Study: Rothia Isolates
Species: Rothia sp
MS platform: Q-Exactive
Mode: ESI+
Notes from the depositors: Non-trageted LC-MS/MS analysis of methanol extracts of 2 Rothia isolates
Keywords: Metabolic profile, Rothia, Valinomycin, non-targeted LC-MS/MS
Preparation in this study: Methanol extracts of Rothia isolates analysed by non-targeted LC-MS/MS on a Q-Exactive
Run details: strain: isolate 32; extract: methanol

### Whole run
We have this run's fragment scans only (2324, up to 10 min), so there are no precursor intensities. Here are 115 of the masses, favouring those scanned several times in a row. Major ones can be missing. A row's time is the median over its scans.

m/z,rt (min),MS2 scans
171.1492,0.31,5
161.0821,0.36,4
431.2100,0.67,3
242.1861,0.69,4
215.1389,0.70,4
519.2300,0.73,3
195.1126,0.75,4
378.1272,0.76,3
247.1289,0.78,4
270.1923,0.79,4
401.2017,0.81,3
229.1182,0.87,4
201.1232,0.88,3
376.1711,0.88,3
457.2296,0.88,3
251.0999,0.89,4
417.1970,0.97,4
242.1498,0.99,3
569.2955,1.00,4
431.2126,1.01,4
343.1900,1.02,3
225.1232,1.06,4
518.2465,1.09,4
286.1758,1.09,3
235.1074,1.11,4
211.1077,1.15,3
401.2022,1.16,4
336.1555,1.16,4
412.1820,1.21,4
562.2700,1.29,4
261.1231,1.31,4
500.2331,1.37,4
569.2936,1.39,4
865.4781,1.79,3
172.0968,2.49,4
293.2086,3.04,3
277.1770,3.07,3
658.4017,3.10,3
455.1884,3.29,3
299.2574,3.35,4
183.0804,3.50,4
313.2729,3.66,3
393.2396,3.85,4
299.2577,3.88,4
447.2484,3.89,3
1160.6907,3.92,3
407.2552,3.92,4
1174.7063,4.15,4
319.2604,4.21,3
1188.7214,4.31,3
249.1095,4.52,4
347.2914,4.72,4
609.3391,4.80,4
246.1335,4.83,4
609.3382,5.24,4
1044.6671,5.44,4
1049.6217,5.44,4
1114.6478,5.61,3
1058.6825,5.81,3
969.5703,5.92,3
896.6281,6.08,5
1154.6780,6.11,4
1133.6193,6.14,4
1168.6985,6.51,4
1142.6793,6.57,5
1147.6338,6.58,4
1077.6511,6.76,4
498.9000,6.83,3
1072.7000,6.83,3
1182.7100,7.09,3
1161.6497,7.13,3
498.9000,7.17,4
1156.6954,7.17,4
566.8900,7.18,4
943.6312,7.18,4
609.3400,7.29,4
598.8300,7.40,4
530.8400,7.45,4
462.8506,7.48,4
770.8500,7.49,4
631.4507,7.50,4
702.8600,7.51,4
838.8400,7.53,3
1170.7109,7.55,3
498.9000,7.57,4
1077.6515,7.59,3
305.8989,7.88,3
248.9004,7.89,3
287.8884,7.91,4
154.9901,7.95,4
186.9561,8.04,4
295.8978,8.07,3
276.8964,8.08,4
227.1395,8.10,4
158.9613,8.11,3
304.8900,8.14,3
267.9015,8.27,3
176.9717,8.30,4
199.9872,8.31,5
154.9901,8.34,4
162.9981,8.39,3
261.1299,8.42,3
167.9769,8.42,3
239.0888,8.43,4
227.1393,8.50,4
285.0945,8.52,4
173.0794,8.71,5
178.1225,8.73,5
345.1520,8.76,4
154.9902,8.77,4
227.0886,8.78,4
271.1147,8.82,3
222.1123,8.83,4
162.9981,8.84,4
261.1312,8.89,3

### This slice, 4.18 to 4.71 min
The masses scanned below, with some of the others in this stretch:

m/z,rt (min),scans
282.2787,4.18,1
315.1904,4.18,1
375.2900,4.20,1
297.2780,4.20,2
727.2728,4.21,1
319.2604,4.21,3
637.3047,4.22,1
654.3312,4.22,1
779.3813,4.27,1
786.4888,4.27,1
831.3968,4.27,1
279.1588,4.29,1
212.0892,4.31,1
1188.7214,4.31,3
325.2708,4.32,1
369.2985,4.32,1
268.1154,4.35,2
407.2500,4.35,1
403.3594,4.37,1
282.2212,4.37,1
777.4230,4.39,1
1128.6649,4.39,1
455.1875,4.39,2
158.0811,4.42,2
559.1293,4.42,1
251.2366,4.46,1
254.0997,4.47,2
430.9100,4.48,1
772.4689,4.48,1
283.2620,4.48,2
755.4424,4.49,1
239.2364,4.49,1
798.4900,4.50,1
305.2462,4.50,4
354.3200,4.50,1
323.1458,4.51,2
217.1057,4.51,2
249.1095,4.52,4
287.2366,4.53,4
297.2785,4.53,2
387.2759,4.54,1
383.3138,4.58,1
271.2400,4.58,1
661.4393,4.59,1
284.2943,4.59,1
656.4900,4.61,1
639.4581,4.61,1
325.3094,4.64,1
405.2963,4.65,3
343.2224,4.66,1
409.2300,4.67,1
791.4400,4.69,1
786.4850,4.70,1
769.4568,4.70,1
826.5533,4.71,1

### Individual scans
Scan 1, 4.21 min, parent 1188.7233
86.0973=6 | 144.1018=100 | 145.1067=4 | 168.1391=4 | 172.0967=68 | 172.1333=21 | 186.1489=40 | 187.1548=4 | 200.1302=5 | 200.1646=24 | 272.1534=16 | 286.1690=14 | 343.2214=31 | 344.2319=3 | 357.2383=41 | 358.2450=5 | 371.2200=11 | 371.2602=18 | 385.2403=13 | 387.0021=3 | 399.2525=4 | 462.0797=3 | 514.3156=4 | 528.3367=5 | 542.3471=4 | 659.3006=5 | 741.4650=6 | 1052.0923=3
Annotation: Ion formula probably C57H102N7O19+. Confidence 0.51.
Fragment ions: 385.2403 C13H33N6O7+; 371.2602 C13H35N6O6+; 371.2200 C19H27N6O2+; 358.2450 C16H32N5O4+; 357.2383 C18H33N2O5+; 343.2214 C15H29N5O4+•; 200.1646 C11H22NO2+; 186.1489 C10H20NO2+; 172.1333 C9H18NO2+; 172.0967 C8H14NO3+; 144.1018 C7H14NO2+; 86.0973 C5H12N+

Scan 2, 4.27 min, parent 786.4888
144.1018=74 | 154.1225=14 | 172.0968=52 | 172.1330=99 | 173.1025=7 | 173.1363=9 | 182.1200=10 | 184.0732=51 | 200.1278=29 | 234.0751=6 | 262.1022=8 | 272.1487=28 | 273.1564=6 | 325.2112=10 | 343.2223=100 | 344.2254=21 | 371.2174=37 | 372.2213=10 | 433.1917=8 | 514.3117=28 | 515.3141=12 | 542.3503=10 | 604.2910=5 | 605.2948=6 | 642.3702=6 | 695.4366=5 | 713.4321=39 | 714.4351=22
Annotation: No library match. No confident formula. By mass alone: 172.1330 C9H18NO2+, 172.0968 C8H14NO3+, 154.1225 C9H16NO+, 144.1018 C7H14NO2+.

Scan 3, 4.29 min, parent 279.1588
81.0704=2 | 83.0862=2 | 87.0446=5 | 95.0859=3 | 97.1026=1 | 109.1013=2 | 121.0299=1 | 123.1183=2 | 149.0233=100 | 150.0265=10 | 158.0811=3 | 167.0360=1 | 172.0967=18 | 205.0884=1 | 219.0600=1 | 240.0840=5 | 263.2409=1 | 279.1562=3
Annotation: C16H23O4+; most likely C16H22O4 as [M+H]+. No structure assigned. Confidence 0.75.
Possible structures for C16H22O4 [M+H]+ (probability): Dibutyl phthalate, CCCCOC(=O)c1ccccc1C(=O)OCCCC, p=0.26; Diisobutyl phthalate, CC(C)COC(=O)c1ccccc1C(=O)OCC(C)C, p=0.03; other, p=0.71
Fragment ions: 279.1562 C16H23O4+ (precursor); 149.0233 C8H5O3+; 87.0446 C4H7O2+

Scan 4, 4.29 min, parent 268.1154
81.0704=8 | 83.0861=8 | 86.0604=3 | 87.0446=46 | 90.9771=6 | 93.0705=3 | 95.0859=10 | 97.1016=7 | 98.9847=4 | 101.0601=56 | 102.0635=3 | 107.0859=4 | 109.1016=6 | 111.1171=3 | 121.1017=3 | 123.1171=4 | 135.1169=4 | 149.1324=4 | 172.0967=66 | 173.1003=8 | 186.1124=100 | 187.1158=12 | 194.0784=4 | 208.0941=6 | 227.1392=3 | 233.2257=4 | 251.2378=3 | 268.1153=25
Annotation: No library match. Candidate ion formulas, none certain: C11H19NNaO5+ 0.11. By mass alone: 172.0967 C8H14NO3+, 109.1016 C8H13+, 101.0601 C5H9O2+, 97.1016 C7H13+, 95.0859 C7H11+, 87.0446 C4H7O2+, 83.0861 C6H11+, 81.0704 C6H9+.

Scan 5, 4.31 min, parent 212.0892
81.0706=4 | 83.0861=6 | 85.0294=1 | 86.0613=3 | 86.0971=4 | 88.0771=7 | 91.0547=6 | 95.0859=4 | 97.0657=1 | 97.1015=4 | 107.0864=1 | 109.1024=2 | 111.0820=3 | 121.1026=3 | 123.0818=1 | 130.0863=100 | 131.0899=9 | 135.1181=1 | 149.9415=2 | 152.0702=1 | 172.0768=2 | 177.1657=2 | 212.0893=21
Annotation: C8H15NNaO4+; most likely C8H15NO4 as [M+Na]+. No structure assigned. Confidence 0.76. Class: Carboxylic acids and derivatives.
Possible structures for C8H15NO4 [M+Na]+ (probability): CC(=O)OCCN(CCO)C(C)=O (in silico), p=0.15; other, p=0.85
Fragment ions: 212.0893 C8H15NNaO4+ (precursor); 130.0863 C6H12NO2+ (loss of C2H3NaO2); 97.1015 C7H13+; 95.0859 C7H11+; 91.0547 C7H7+; 86.0971 C5H12N+; 83.0861 C6H11+; 81.0706 C6H9+

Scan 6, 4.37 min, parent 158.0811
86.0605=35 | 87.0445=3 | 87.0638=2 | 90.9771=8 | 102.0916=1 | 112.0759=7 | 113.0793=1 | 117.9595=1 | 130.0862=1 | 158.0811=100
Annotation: Ion formula C7H12NO3+; adduct and structure open. Confidence 1.00.
Fragment ions: 158.0811 C7H12NO3+ (precursor); 112.0759 C6H10NO+ (loss of CH2O2); 87.0445 C4H7O2+ (loss of C3H5NO); 86.0605 C4H8NO+ (loss of C3H4O2)

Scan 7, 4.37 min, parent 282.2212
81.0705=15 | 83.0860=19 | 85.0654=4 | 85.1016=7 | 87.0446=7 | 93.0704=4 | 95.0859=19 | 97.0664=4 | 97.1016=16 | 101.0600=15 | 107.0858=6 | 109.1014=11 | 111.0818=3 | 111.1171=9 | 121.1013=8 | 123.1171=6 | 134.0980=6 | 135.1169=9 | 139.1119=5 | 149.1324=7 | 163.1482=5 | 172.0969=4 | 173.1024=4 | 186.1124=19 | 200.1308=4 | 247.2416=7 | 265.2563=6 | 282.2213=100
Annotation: Ion formula probably C20H28N+. The call may need more than this one scan. Confidence 0.72.
Fragment ions: 282.2213 C20H28N+ (precursor); 163.1482 C12H19+; 149.1324 C11H17+; 135.1169 C10H15+; 123.1171 C9H15+; 121.1013 C9H13+; 111.1171 C8H15+; 109.1014 C8H13+; 107.0858 C8H11+; 97.1016 C7H13+; 95.0859 C7H11+; 93.0704 C7H9+; 85.1016 C6H13+; 83.0860 C6H11+; 81.0705 C6H9+

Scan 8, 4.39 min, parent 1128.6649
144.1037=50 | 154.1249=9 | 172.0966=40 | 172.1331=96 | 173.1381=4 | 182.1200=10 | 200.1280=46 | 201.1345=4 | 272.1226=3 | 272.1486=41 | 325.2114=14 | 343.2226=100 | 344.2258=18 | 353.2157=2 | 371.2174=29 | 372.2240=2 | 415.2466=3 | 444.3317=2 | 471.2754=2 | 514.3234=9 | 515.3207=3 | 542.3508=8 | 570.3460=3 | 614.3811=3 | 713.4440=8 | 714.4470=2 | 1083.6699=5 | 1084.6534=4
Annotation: Level 3: C54H90N6O18 | [M+NH4]+ | valinomycin or isomer | CC1OC(=O)C(C(C)C)NC(=O)C(C(C)C)OC(=O)C(C(C)C)NC(=O)C(C)OC(=O)C(C(C)C)NC(=O)C(C(C)C)OC(=O)C(C(C)C)NC(=O)C(C)OC(=O)C(C(C)C)NC(=O)C(C(C)C)OC(=O)C(C(C)C)NC1=O.
Fragment ions: 515.3207 C27H47O9+; 371.2174 C18H31N2O6+; 343.2226 C17H31N2O5+; 325.2114 C17H29N2O4+; 272.1486 C13H22NO5+; 201.1345 C8H17N4O2+; 200.1280 C10H18NO3+; 172.1331 C9H18NO2+; 172.0966 C8H14NO3+

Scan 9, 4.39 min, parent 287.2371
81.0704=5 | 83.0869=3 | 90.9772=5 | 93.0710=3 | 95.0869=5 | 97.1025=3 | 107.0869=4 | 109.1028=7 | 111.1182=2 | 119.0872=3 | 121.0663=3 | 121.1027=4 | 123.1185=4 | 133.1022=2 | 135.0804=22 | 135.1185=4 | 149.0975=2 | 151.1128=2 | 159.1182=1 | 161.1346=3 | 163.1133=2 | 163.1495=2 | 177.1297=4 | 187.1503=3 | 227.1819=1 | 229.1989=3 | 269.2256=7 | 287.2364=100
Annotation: C20H31O+; most likely C20H30O as [M+H]+. No structure assigned.

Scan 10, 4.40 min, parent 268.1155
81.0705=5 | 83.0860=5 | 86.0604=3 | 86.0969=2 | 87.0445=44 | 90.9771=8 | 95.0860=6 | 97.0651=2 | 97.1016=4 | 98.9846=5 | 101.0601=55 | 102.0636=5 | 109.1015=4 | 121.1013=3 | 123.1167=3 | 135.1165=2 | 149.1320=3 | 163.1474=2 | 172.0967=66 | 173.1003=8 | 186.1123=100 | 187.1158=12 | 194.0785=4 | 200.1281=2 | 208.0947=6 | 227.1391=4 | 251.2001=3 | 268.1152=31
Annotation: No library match. Candidate ion formulas, none certain: C11H19NNaO5+ 0.10. By mass alone: 172.0967 C8H14NO3+, 101.0601 C5H9O2+, 95.0860 C7H11+, 87.0445 C4H7O2+, 83.0860 C6H11+.

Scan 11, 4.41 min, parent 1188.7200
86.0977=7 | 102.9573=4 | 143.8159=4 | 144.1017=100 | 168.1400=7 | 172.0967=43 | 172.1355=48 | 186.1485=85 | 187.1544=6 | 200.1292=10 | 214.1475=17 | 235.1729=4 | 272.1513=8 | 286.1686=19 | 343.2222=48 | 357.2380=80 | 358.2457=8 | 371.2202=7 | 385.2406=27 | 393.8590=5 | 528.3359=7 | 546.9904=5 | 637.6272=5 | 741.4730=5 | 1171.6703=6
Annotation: Ion formula probably C57H102N7O19+. Confidence 0.51.
Fragment ions: 385.2406 C13H33N6O7+; 358.2457 C16H32N5O4+; 357.2380 C18H33N2O5+; 343.2222 C17H31N2O5+; 286.1686 C17H22N2O2+•; 272.1513 C14H18N5O+; 186.1485 C10H20NO2+; 172.0967 C8H14NO3+; 144.1017 C7H14NO2+

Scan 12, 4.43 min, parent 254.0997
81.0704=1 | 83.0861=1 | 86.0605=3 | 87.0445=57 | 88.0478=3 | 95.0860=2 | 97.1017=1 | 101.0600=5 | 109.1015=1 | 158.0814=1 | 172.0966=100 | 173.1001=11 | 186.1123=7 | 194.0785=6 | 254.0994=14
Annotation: Tentatively 2-[acetyl(2-acetyloxyethyl)amino]ethyl acetate, CC(=O)OCCN(CCOC(C)=O)C(C)=O (C10H17NO5, [M+Na]+). Confidence 0.65.
Possible structures for C10H17NO5 [M+Na]+ (probability): 2-[acetyl(2-acetyloxyethyl)amino]ethyl acetate, CC(=O)OCCN(CCOC(C)=O)C(C)=O, p=0.65; other, p=0.35
Fragment ions: 254.0994 C10H17NNaO5+ (precursor); 194.0785 C8H13NNaO3+ (loss of C2H4O2); 186.1123 C9H16NO3+ (loss of CHNaO2); 172.0966 C8H14NO3+ (loss of C2H3NaO2); 101.0600 C5H9O2+; 87.0445 C4H7O2+

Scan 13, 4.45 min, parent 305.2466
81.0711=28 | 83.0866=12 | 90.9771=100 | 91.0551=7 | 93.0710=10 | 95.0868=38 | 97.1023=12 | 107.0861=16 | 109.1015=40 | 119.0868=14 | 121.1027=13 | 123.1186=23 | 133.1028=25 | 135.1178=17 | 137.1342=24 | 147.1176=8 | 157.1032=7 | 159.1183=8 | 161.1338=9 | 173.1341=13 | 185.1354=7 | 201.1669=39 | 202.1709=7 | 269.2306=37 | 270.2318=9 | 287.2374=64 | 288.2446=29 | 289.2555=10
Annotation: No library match. No confident formula. Losses from the precursor: H2O to 287.2374. By mass alone: 109.1015 C8H13+.

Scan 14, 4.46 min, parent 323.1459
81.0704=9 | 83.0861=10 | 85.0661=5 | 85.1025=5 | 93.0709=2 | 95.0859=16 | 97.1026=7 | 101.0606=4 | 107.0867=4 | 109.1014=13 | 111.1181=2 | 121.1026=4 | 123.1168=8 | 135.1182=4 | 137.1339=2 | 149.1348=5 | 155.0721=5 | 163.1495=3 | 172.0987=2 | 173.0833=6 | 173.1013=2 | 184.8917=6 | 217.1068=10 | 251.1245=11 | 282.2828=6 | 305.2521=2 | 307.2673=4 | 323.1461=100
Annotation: Ion formula probably C15H24NaO6+.

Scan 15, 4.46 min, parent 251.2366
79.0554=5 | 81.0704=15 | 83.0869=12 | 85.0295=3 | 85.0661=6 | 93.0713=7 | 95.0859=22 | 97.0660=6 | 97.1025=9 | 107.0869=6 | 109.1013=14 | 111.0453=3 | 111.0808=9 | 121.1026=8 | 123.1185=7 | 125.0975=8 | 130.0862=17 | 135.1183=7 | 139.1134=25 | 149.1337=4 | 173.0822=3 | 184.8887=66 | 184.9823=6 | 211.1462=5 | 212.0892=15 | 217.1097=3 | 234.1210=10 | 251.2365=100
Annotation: Ion formula probably C17H31O+.

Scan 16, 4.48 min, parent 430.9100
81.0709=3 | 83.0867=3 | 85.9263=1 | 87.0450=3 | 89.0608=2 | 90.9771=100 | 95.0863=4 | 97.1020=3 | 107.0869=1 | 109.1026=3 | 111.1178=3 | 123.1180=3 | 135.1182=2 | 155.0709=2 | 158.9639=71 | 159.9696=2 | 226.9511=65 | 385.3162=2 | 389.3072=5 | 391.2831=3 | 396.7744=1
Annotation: Likely salt cluster ion. Confidence 0.80.

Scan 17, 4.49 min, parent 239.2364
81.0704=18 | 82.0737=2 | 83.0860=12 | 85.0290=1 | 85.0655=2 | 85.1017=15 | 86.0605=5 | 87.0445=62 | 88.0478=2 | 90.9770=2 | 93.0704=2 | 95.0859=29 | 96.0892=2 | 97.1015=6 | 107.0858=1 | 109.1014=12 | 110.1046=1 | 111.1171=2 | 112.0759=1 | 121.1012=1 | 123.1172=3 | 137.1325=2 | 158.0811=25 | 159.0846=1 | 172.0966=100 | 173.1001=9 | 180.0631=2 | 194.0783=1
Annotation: Ion formula probably C16H31O+. Some main peaks are unassigned, so the spectrum may be mixed.

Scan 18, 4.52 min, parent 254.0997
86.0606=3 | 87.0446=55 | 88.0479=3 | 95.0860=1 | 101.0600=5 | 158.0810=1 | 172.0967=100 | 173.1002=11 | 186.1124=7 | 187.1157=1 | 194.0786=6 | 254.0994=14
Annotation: Tentatively 2-[acetyl(2-acetyloxyethyl)amino]ethyl acetate, CC(=O)OCCN(CCOC(C)=O)C(C)=O (C10H17NO5, [M+Na]+). Confidence 0.65.
Possible structures for C10H17NO5 [M+Na]+ (probability): 2-[acetyl(2-acetyloxyethyl)amino]ethyl acetate, CC(=O)OCCN(CCOC(C)=O)C(C)=O, p=0.65; other, p=0.35
Fragment ions: 254.0994 C10H17NNaO5+ (precursor); 194.0786 C8H13NNaO3+ (loss of C2H4O2); 186.1124 C9H16NO3+ (loss of CHNaO2); 172.0967 C8H14NO3+ (loss of C2H3NaO2); 101.0600 C5H9O2+; 87.0446 C4H7O2+

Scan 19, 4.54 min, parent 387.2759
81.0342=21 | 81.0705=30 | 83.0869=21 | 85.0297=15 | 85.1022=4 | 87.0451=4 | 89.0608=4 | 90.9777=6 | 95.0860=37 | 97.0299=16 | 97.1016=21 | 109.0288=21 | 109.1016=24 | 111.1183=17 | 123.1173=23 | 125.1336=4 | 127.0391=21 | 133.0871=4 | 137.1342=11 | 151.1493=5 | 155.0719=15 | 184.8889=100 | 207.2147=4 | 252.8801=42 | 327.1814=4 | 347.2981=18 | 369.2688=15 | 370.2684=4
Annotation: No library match. No confident formula. By mass alone: 127.0391 C6H7O3+, 123.1173 C9H15+, 109.1016 C8H13+, 109.0288 C6H5O2+, 97.1016 C7H13+, 95.0860 C7H11+, 81.0705 C6H9+.

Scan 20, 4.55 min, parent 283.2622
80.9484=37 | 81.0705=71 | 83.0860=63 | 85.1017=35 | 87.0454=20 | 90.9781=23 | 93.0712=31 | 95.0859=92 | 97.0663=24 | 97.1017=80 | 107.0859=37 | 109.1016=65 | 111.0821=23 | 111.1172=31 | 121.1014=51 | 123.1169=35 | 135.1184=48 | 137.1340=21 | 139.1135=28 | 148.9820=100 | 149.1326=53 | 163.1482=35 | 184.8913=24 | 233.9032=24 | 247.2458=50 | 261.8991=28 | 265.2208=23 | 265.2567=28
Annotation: Ion formula C18H35O2+; adduct and structure open. This ion alone may not settle the call.

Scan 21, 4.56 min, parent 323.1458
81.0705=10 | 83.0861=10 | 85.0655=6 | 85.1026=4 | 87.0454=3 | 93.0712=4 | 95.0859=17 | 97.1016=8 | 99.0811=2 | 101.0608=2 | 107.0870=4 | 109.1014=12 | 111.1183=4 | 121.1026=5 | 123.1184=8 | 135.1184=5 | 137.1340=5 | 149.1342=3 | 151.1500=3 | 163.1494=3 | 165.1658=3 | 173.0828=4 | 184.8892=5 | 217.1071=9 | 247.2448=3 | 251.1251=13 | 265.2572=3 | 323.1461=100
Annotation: Ion formula probably C15H24NaO6+. This scan alone may not settle the call. Confidence 0.81.
Fragment ions: 323.1461 C15H24NaO6+ (precursor); 251.1251 C12H20NaO4+ (loss of C3H4O2); 217.1071 C10H17O5+; 109.1014 C8H13+; 99.0811 C6H11O+; 97.1016 C7H13+; 95.0859 C7H11+; 85.0655 C5H9O+; 83.0861 C6H11+; 81.0705 C6H9+

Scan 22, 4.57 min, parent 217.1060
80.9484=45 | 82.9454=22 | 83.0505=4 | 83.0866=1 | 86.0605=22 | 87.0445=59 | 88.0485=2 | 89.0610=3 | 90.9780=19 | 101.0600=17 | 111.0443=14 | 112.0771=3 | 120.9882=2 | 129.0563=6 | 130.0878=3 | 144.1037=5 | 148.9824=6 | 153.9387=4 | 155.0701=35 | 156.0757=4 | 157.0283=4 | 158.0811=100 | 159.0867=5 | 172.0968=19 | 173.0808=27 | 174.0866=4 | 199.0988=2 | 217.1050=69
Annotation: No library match. No confident formula. By mass alone: 173.0808 C8H13O4+, 172.0968 C8H14NO3+, 158.0811 C7H12NO3+, 155.0701 C8H11O3+, 111.0443 C6H7O2+, 101.0600 C5H9O2+, 87.0445 C4H7O2+, 86.0605 C4H8NO+.

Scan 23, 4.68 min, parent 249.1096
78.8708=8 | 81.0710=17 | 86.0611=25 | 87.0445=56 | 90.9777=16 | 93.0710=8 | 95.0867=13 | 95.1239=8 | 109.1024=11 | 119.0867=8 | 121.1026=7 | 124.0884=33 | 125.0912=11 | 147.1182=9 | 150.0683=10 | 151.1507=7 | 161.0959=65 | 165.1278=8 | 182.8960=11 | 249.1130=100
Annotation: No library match. No confident formula. By mass alone: 165.1278 C11H17O+, 87.0445 C4H7O2+.

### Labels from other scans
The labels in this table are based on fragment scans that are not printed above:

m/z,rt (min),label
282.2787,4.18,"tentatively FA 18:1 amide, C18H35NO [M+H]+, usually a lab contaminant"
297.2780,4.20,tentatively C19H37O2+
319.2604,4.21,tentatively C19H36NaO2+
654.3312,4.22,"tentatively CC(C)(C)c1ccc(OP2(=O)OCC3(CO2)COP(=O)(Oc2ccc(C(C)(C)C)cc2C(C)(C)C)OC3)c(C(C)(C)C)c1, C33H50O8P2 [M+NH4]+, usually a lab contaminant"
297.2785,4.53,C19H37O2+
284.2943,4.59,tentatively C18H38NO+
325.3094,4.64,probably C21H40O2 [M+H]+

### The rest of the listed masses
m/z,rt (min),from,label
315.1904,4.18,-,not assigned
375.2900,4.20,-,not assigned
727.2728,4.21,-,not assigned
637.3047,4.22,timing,"probably [M+H]+ of the molecule that gives 654.3312 (C33H50O8P2), usually a lab contaminant"
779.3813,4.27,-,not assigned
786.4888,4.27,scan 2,not assigned
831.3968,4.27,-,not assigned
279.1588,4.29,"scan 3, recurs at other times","probably C16H22O4 [M+H]+ (perhaps background, or a peak's tail)"
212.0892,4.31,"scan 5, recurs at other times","probably C8H15NO4 [M+Na]+ (perhaps background, or a peak's tail)"
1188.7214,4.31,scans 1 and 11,tentatively C57H102N7O19+
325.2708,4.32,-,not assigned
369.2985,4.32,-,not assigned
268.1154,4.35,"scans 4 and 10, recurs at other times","not assigned (perhaps background, or a peak's tail)"
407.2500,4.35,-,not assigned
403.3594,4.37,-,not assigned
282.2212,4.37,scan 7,tentatively C20H28N+
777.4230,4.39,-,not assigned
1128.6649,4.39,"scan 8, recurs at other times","tentatively valinomycin or an isomer, C54H90N6O18 [M+NH4]+ (perhaps background, or a peak's tail)"
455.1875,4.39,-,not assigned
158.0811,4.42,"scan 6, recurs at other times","C7H12NO3+ (perhaps background, or a peak's tail)"
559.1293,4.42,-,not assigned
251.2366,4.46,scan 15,tentatively C17H31O+
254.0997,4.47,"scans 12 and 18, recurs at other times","tentatively 2-[acetyl(2-acetyloxyethyl)amino]ethyl acetate, C10H17NO5 [M+Na]+, usually a lab contaminant (perhaps background, or a peak's tail)"
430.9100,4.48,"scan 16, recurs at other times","probably a salt cluster ion (perhaps background, or a peak's tail)"
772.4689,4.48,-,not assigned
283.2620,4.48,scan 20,probably C18H35O2+
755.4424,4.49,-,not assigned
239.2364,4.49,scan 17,tentatively C16H31O+ (the spectrum may be mixed)
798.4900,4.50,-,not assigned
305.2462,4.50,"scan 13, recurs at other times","not assigned (perhaps background, or a peak's tail)"
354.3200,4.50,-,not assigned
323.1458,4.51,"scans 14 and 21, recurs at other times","tentatively C15H24NaO6+ (perhaps background, or a peak's tail)"
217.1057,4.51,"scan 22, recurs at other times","not assigned (perhaps background, or a peak's tail)"
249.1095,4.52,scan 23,not assigned
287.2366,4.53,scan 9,probably C20H30O [M+H]+
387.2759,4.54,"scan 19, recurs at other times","not assigned (perhaps background, or a peak's tail)"
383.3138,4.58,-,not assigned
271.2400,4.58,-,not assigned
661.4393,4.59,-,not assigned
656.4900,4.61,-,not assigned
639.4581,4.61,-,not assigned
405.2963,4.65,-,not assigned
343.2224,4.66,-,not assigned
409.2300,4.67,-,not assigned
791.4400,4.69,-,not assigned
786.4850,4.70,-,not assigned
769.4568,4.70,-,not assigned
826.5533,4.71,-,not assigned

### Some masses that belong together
- At 4.22 min, 2 masses probably come from one molecule, tentatively CC(C)(C)c1ccc(OP2(=O)OCC3(CO2)COP(=O)(Oc2ccc(C(C)(C)C)cc2C(C)(C)C)OC3)c(C(C)(C)C)c1 (C33H50O8P2), usually a lab contaminant: 654.3312 [M+NH4]+ and 637.3047 [M+H]+.